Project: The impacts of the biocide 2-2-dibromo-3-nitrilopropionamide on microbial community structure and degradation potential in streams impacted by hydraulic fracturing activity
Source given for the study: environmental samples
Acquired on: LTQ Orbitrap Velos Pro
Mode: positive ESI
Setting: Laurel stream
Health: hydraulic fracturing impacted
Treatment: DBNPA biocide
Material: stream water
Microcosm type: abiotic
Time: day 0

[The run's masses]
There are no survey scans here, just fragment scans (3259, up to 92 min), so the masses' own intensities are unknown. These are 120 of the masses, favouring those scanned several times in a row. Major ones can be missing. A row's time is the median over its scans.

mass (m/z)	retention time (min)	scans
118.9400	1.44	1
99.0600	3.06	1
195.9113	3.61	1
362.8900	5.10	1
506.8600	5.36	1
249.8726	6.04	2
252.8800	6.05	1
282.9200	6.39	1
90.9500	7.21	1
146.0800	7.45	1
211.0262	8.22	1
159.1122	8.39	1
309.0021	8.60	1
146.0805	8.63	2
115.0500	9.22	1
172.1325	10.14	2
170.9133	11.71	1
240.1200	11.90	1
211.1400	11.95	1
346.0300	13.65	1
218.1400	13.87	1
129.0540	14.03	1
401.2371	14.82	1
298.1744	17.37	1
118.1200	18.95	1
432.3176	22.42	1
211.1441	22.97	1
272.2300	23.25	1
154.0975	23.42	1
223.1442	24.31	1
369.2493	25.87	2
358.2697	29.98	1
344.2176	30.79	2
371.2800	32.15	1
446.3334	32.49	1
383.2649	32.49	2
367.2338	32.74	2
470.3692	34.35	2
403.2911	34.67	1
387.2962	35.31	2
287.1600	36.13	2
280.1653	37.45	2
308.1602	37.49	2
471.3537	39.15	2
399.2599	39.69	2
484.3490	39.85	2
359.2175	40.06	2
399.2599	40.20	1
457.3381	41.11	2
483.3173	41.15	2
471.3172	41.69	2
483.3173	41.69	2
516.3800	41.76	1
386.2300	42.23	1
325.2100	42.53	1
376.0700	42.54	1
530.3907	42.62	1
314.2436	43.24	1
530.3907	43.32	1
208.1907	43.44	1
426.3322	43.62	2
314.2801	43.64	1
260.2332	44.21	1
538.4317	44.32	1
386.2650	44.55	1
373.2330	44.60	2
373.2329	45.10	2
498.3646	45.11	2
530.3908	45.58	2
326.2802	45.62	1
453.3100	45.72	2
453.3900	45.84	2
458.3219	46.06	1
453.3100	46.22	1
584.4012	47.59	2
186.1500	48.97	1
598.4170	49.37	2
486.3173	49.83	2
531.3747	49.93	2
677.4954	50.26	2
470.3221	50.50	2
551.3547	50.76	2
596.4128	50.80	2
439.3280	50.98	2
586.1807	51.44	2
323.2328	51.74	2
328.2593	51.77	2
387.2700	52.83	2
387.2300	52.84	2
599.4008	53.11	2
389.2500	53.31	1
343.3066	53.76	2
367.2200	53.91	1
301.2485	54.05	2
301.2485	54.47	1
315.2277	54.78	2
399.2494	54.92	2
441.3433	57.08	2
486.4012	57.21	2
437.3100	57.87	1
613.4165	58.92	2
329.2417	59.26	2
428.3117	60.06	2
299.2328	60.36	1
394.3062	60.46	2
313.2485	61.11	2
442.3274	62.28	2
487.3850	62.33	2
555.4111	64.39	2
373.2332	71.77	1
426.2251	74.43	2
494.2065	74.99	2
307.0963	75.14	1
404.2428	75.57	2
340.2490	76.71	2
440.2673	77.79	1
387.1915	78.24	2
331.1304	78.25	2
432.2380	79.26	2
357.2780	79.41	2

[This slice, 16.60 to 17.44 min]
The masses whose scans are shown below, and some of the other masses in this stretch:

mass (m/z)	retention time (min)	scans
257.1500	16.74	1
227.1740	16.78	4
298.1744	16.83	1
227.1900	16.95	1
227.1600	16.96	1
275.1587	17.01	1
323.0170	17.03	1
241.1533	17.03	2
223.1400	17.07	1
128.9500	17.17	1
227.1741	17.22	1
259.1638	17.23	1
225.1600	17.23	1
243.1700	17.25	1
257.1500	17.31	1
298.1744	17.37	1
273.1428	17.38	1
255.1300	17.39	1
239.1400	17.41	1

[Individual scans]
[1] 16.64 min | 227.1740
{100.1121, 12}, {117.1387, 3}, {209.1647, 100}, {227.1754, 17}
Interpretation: C12H23N2O2+; most likely C12H22N2O2 as [M+H]+. No structure assigned.
Chance of each structure for C12H22N2O2 [M+H]+:
- 1,8-diazacyclotetradecane-2,7-dione, O=C1CCCCC(=O)NCCCCCCN1: 12%
- something else: 88%
Peaks:
- 100.1121 = C6H14N+
- 209.1647 = C12H21N2O+ (H2O lost)
- 227.1754 = C12H23N2O2+ precursor

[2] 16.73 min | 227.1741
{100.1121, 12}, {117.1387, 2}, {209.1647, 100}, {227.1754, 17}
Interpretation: C12H23N2O2+; most likely C12H22N2O2 as [M+H]+. No structure assigned.
Chance of each structure for C12H22N2O2 [M+H]+:
- 1,8-diazacyclotetradecane-2,7-dione, O=C1CCCCC(=O)NCCCCCCN1: 23%
- something else: 77%
Peaks:
- 100.1121 = C6H14N+
- 209.1647 = C12H21N2O+ (H2O lost)
- 227.1754 = C12H23N2O2+ precursor

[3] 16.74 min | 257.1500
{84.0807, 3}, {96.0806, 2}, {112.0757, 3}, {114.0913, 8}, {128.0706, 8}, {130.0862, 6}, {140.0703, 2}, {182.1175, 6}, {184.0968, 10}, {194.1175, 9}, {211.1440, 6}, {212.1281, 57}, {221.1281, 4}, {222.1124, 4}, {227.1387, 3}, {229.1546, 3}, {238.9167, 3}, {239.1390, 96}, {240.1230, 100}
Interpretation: Ion formula probably C12H21N2O4+.
Peaks:
- 114.0913 = C6H12NO+
- 128.0706 = C6H10NO2+
- 130.0862 = C6H12NO2+
- 182.1175 = C10H16NO2+ (C2H5NO2 lost)
- 184.0968 = C9H14NO3+ (C3H7NO lost)
- 194.1175 = C11H16NO2+ (CH5NO2 lost)
- 211.1440 = C11H19N2O2+ (CH2O2 lost)
- 212.1281 = C11H18NO3+ (CH3NO lost)
- 221.1281 = C12H17N2O2+ (2 H2O lost)
- 222.1124 = C12H16NO3+ (H2O + NH3 lost)
- 239.1390 = C12H19N2O3+ (H2O lost)
- 240.1230 = C12H18NO4+ (NH3 lost)

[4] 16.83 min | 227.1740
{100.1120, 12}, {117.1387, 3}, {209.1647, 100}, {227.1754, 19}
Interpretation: C12H23N2O2+; most likely C12H22N2O2 as [M+H]+. No structure assigned.
Chance of each structure for C12H22N2O2 [M+H]+:
- 1,8-diazacyclotetradecane-2,7-dione, O=C1CCCCC(=O)NCCCCCCN1: 23%
- something else: 77%
Peaks:
- 100.1120 = C6H14N+
- 209.1647 = C12H21N2O+ (H2O lost)
- 227.1754 = C12H23N2O2+ precursor

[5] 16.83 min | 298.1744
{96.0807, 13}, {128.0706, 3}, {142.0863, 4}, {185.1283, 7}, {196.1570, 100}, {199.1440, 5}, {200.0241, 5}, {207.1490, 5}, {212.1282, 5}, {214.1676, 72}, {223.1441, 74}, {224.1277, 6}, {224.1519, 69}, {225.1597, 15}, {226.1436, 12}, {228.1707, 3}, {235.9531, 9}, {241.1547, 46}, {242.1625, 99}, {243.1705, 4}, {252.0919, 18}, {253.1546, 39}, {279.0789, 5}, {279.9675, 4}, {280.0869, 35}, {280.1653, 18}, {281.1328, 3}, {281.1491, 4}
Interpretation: Candidate ion formulas, none certain: C14H24N3O4+, score 0.79. The first would be C14H23N3O4 as [M+H]+. If C14H24N3O4+: fragments: 280.1653 C14H22N3O3+, 253.1546 C13H21N2O3+, 241.1547 C12H21N2O3+, 226.1436 C12H20NO3+, 225.1597 C12H21N2O2+, 224.1277 C12H18NO3+, 223.1441 C12H19N2O2+, 212.1282 C11H18NO3+, 207.1490 C12H19N2O+, 199.1440 C10H19N2O2+, 185.1283 C9H17N2O2+, 142.0863 C7H12NO2+, 96.0807 C6H10N+. Precursor loses H2O to 280.1653, CH3NO to 253.1546, C2H5NO2 to 223.1441.

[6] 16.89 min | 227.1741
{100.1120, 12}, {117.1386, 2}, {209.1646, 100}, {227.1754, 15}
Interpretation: C12H23N2O2+; most likely C12H22N2O2 as [M+H]+. No structure assigned.
Chance of each structure for C12H22N2O2 [M+H]+:
- 1,8-diazacyclotetradecane-2,7-dione, O=C1CCCCC(=O)NCCCCCCN1: 23%
- something else: 77%
Peaks:
- 100.1120 = C6H14N+
- 209.1646 = C12H21N2O+ (H2O lost)
- 227.1754 = C12H23N2O2+ precursor

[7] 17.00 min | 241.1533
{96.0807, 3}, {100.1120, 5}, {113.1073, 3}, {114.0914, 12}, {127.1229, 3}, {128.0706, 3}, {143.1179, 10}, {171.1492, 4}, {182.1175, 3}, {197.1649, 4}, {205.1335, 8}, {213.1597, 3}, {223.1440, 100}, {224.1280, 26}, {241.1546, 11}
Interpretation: C12H21N2O3+; most likely C12H20N2O3 as [M+H]+. No structure assigned.
Peaks:
- 100.1120 = C6H14N+
- 114.0914 = C6H12NO+
- 143.1179 = C7H15N2O+ (C5H6O2 lost)
- 171.1492 = C9H19N2O+ (C3H2O2 lost)
- 197.1649 = C11H21N2O+ (CO2 lost)
- 205.1335 = C12H17N2O+ (2 H2O lost)
- 223.1440 = C12H19N2O2+ (H2O lost)
- 224.1280 = C12H18NO3+ (NH3 lost)
- 241.1546 = C12H21N2O3+ precursor

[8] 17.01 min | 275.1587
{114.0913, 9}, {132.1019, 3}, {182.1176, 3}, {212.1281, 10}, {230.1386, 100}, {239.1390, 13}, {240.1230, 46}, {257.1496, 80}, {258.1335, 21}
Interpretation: Ion formula probably C12H23N2O5+.
Peaks:
- 114.0913 = C6H12NO+
- 212.1281 = C11H18NO3+ (CH5NO2 lost)
- 230.1386 = C11H20NO4+ (CH3NO lost)
- 239.1390 = C12H19N2O3+ (2 H2O lost)
- 240.1230 = C12H18NO4+ (H2O + NH3 lost)
- 257.1496 = C12H21N2O4+ (H2O lost)
- 258.1335 = C12H20NO5+ (NH3 lost)

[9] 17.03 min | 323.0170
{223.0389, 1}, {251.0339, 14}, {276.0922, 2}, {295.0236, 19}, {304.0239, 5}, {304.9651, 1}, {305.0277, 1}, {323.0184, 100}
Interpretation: Candidate ion formulas, none certain: C9H11N2O9S+, score 0.11. Precursor loses CO to 295.0236.

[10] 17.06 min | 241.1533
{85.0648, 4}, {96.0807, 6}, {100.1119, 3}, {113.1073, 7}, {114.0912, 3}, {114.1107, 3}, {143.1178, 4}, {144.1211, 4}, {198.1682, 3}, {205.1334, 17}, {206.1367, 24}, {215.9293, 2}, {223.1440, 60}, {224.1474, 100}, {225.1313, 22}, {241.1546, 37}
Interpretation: Ion formula probably C12H21N2O3+. A better scan would help confirm this. Much of the strong signal is not assigned to this ion.

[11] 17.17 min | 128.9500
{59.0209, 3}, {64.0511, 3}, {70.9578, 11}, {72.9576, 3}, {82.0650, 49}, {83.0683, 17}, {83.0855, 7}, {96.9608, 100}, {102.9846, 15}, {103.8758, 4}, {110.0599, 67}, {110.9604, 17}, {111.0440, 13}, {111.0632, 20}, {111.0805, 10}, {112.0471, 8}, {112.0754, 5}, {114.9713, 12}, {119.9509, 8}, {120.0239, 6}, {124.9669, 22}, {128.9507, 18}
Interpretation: C2H3Cl2O2+; most likely C2H2Cl2O2 as [M+H]+. No structure assigned. Much of the strong signal is not assigned to this ion.

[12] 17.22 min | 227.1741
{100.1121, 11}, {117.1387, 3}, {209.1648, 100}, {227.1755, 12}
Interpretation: C12H23N2O2+; most likely C12H22N2O2 as [M+H]+. No structure assigned.
Chance of each structure for C12H22N2O2 [M+H]+:
- 1,8-diazacyclotetradecane-2,7-dione, O=C1CCCCC(=O)NCCCCCCN1: 12%
- something else: 88%
Peaks:
- 100.1121 = C6H14N+
- 209.1648 = C12H21N2O+ (H2O lost)
- 227.1755 = C12H23N2O2+ precursor

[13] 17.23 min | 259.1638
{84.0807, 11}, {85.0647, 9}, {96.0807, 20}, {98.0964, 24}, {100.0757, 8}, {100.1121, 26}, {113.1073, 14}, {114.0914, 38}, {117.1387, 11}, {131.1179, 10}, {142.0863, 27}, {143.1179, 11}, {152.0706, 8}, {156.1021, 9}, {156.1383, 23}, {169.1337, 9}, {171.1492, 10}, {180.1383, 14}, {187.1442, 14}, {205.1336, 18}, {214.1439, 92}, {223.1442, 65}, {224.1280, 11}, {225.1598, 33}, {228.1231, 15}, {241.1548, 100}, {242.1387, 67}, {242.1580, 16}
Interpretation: C12H23N2O4+; most likely C12H22N2O4 as [M+H]+. No structure assigned.
Peaks:
- 84.0807 = C5H10N+
- 85.0647 = C5H9O+
- 96.0807 = C6H10N+
- 98.0964 = C6H12N+
- 100.0757 = C5H10NO+
- 100.1121 = C6H14N+
- 113.1073 = C6H13N2+
- 114.0914 = C6H12NO+
- 117.1387 = C6H17N2+
- 131.1179 = C6H15N2O+
- 142.0863 = C7H12NO2+
- 143.1179 = C7H15N2O+
- 156.1021 = C8H14NO2+
- 156.1383 = C9H18NO+
- 169.1337 = C9H17N2O+ (C3H6O3 lost)
- 171.1492 = C9H19N2O+ (C3H4O3 lost)
- 180.1383 = C11H18NO+ (CH5NO3 lost)
- 187.1442 = C9H19N2O2+ (C3H4O2 lost)
- 205.1336 = C12H17N2O+ (3 H2O lost)
- 214.1439 = C11H20NO3+ (CH3NO lost)
- 223.1442 = C12H19N2O2+ (2 H2O lost)
- 224.1280 = C12H18NO3+ (H2O + NH3 lost)
- 228.1231 = C11H18NO4+ (CH5N lost)
- 241.1548 = C12H21N2O3+ (H2O lost)
- 242.1387 = C12H20NO4+ (NH3 lost)

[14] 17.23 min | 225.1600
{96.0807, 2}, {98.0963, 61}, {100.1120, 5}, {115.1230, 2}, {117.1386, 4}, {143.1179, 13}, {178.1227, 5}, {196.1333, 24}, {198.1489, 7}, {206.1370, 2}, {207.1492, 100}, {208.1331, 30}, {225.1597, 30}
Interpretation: Composition C12H21N2O2+; not identified further.
Peaks:
- 98.0963 = C6H12N+
- 100.1120 = C6H14N+
- 143.1179 = C7H15N2O+ (C5H6O lost)
- 178.1227 = C11H16NO+ (CH5NO lost)
- 196.1333 = C11H18NO2+ (CH3N lost)
- 198.1489 = C11H20NO2+ (HCN lost)
- 207.1492 = C12H19N2O+ (H2O lost)
- 208.1331 = C12H18NO2+ (NH3 lost)
- 225.1597 = C12H21N2O2+ precursor

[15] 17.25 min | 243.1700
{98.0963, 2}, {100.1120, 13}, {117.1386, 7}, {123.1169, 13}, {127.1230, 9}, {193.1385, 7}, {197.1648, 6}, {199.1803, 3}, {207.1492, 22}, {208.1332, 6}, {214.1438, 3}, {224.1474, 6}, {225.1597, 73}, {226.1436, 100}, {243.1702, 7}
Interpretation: C12H23N2O3+; most likely C12H22N2O3 as [M+H]+. No structure assigned.
Chance of each structure for C12H22N2O3 [M+H]+:
- NCCCCCCNC(=O)CC=CCC(=O)O (in silico): 14%
- something else: 86%
Peaks:
- 100.1120 = C6H14N+
- 117.1386 = C6H17N2+
- 123.1169 = C9H15+
- 127.1230 = C7H15N2+
- 197.1648 = C11H21N2O+ (CH2O2 lost)
- 207.1492 = C12H19N2O+ (2 H2O lost)
- 208.1332 = C12H18NO2+ (H2O + NH3 lost)
- 225.1597 = C12H21N2O2+ (H2O lost)
- 226.1436 = C12H20NO3+ (NH3 lost)
- 243.1702 = C12H23N2O3+ precursor

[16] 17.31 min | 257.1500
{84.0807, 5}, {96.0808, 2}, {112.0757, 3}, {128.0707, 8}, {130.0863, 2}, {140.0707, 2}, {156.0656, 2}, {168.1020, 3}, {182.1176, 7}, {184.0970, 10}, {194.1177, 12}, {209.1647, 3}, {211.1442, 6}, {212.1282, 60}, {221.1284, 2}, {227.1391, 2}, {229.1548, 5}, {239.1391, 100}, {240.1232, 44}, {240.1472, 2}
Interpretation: Ion formula probably C12H21N2O4+.
Peaks:
- 84.0807 = C5H10N+
- 128.0707 = C6H10NO2+
- 182.1176 = C10H16NO2+ (C2H5NO2 lost)
- 184.0970 = C9H14NO3+ (C3H7NO lost)
- 194.1177 = C11H16NO2+ (CH5NO2 lost)
- 211.1442 = C11H19N2O2+ (CH2O2 lost)
- 212.1282 = C11H18NO3+ (CH3NO lost)
- 229.1548 = C11H21N2O3+ (CO lost)
- 239.1391 = C12H19N2O3+ (H2O lost)
- 240.1232 = C12H18NO4+ (NH3 lost)

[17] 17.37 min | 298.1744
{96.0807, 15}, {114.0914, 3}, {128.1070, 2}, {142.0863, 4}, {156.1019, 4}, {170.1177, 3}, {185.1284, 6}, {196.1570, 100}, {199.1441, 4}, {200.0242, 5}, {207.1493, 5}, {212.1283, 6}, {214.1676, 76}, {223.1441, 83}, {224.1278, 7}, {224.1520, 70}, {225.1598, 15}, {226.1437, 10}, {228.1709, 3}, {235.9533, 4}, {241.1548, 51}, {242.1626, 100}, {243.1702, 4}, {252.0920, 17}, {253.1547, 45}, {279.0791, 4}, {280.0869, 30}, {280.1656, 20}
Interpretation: Candidate ion formulas, none certain: C14H24N3O4+, score 0.77. The first would be C14H23N3O4 as [M+H]+. If C14H24N3O4+: assigned product ions: 280.1656 C14H22N3O3+, 253.1547 C13H21N2O3+, 243.1702 C12H23N2O3+, 241.1548 C12H21N2O3+, 226.1437 C12H20NO3+, 225.1598 C12H21N2O2+, 224.1278 C12H18NO3+, 223.1441 C12H19N2O2+, 212.1283 C11H18NO3+, 207.1493 C12H19N2O+, 199.1441 C10H19N2O2+, 185.1284 C9H17N2O2+, 142.0863 C7H12NO2+, 96.0807 C6H10N+. Precursor loses H2O to 280.1656, CH3NO to 253.1547, C2H5NO2 to 223.1441.

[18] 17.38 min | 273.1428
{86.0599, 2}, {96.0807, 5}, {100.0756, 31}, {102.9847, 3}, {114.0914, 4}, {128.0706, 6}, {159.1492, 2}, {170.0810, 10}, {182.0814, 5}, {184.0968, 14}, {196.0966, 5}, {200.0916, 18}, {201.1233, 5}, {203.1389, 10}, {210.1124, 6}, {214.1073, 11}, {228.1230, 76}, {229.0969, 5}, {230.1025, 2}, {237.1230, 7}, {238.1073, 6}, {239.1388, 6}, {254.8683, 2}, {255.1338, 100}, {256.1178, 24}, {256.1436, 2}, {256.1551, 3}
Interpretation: Ion formula probably C12H21N2O5+.
Peaks:
- 96.0807 = C6H10N+
- 100.0756 = C5H10NO+
- 128.0706 = C6H10NO2+
- 170.0810 = C8H12NO3+
- 182.0814 = C9H12NO3+ (C3H9NO2 lost)
- 184.0968 = C9H14NO3+ (C3H7NO2 lost)
- 196.0966 = C10H14NO3+ (C2H7NO2 lost)
- 200.0916 = C9H14NO4+ (C3H7NO lost)
- 201.1233 = C9H17N2O3+ (C3H4O2 lost)
- 203.1389 = C9H19N2O3+ (C3H2O2 lost)
- 210.1124 = C11H16NO3+ (CH5NO2 lost)
- 214.1073 = C10H16NO4+ (C2H5NO lost)
- 228.1230 = C11H18NO4+ (CH3NO lost)
- 237.1230 = C12H17N2O3+ (2 H2O lost)
- 238.1073 = C12H16NO4+ (H2O + NH3 lost)
- 255.1338 = C12H19N2O4+ (H2O lost)
- 256.1178 = C12H18NO5+ (NH3 lost)

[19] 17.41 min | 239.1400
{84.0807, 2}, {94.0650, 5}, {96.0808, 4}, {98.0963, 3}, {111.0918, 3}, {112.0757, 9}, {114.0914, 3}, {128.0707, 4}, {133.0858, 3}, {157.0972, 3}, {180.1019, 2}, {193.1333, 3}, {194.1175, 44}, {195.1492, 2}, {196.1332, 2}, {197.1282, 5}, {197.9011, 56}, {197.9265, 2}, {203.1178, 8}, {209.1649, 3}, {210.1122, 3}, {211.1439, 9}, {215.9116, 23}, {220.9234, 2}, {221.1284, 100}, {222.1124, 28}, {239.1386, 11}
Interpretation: C12H19N2O3+; most likely C12H18N2O3 as [M+H]+. No structure assigned.
Peaks:
- 94.0650 = C6H8N+
- 96.0808 = C6H10N+
- 112.0757 = C6H10NO+
- 194.1175 = C11H16NO2+ (CH3NO lost)
- 197.1282 = C10H17N2O2+ (C2H2O lost)
- 203.1178 = C12H15N2O+ (2 H2O lost)
- 211.1439 = C11H19N2O2+ (CO lost)
- 221.1284 = C12H17N2O2+ (H2O lost)
- 222.1124 = C12H16NO3+ (NH3 lost)
- 239.1386 = C12H19N2O3+ precursor

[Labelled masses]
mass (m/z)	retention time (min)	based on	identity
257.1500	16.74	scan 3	tentatively C12H21N2O4+
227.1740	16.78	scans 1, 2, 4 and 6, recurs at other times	probably C12H22N2O2 [M+H]+ (perhaps background, or a peak's tail)
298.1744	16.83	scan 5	unassigned
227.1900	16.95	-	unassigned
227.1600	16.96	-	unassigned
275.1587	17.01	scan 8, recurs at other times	tentatively C12H23N2O5+ (perhaps background, or a peak's tail)
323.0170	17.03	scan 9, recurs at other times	unassigned (perhaps background, or a peak's tail)
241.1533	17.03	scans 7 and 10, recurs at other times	probably C12H20N2O3 [M+H]+ (perhaps background, or a peak's tail)
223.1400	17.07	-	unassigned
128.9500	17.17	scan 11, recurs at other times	probably C2H2Cl2O2 [M+H]+ (the spectrum may be mixed) (perhaps background, or a peak's tail)
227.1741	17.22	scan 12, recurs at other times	probably C12H22N2O2 [M+H]+ (perhaps background, or a peak's tail)
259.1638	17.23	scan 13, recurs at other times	probably C12H22N2O4 [M+H]+ (perhaps background, or a peak's tail)
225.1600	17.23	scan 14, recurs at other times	C12H21N2O2+ (perhaps background, or a peak's tail)
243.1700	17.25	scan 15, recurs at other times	probably C12H22N2O3 [M+H]+ (perhaps background, or a peak's tail)
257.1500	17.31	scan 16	tentatively C12H21N2O4+
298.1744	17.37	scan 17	unassigned
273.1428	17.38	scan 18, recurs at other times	tentatively C12H21N2O5+ (perhaps background, or a peak's tail)
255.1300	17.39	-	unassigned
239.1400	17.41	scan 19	probably C12H18N2O3 [M+H]+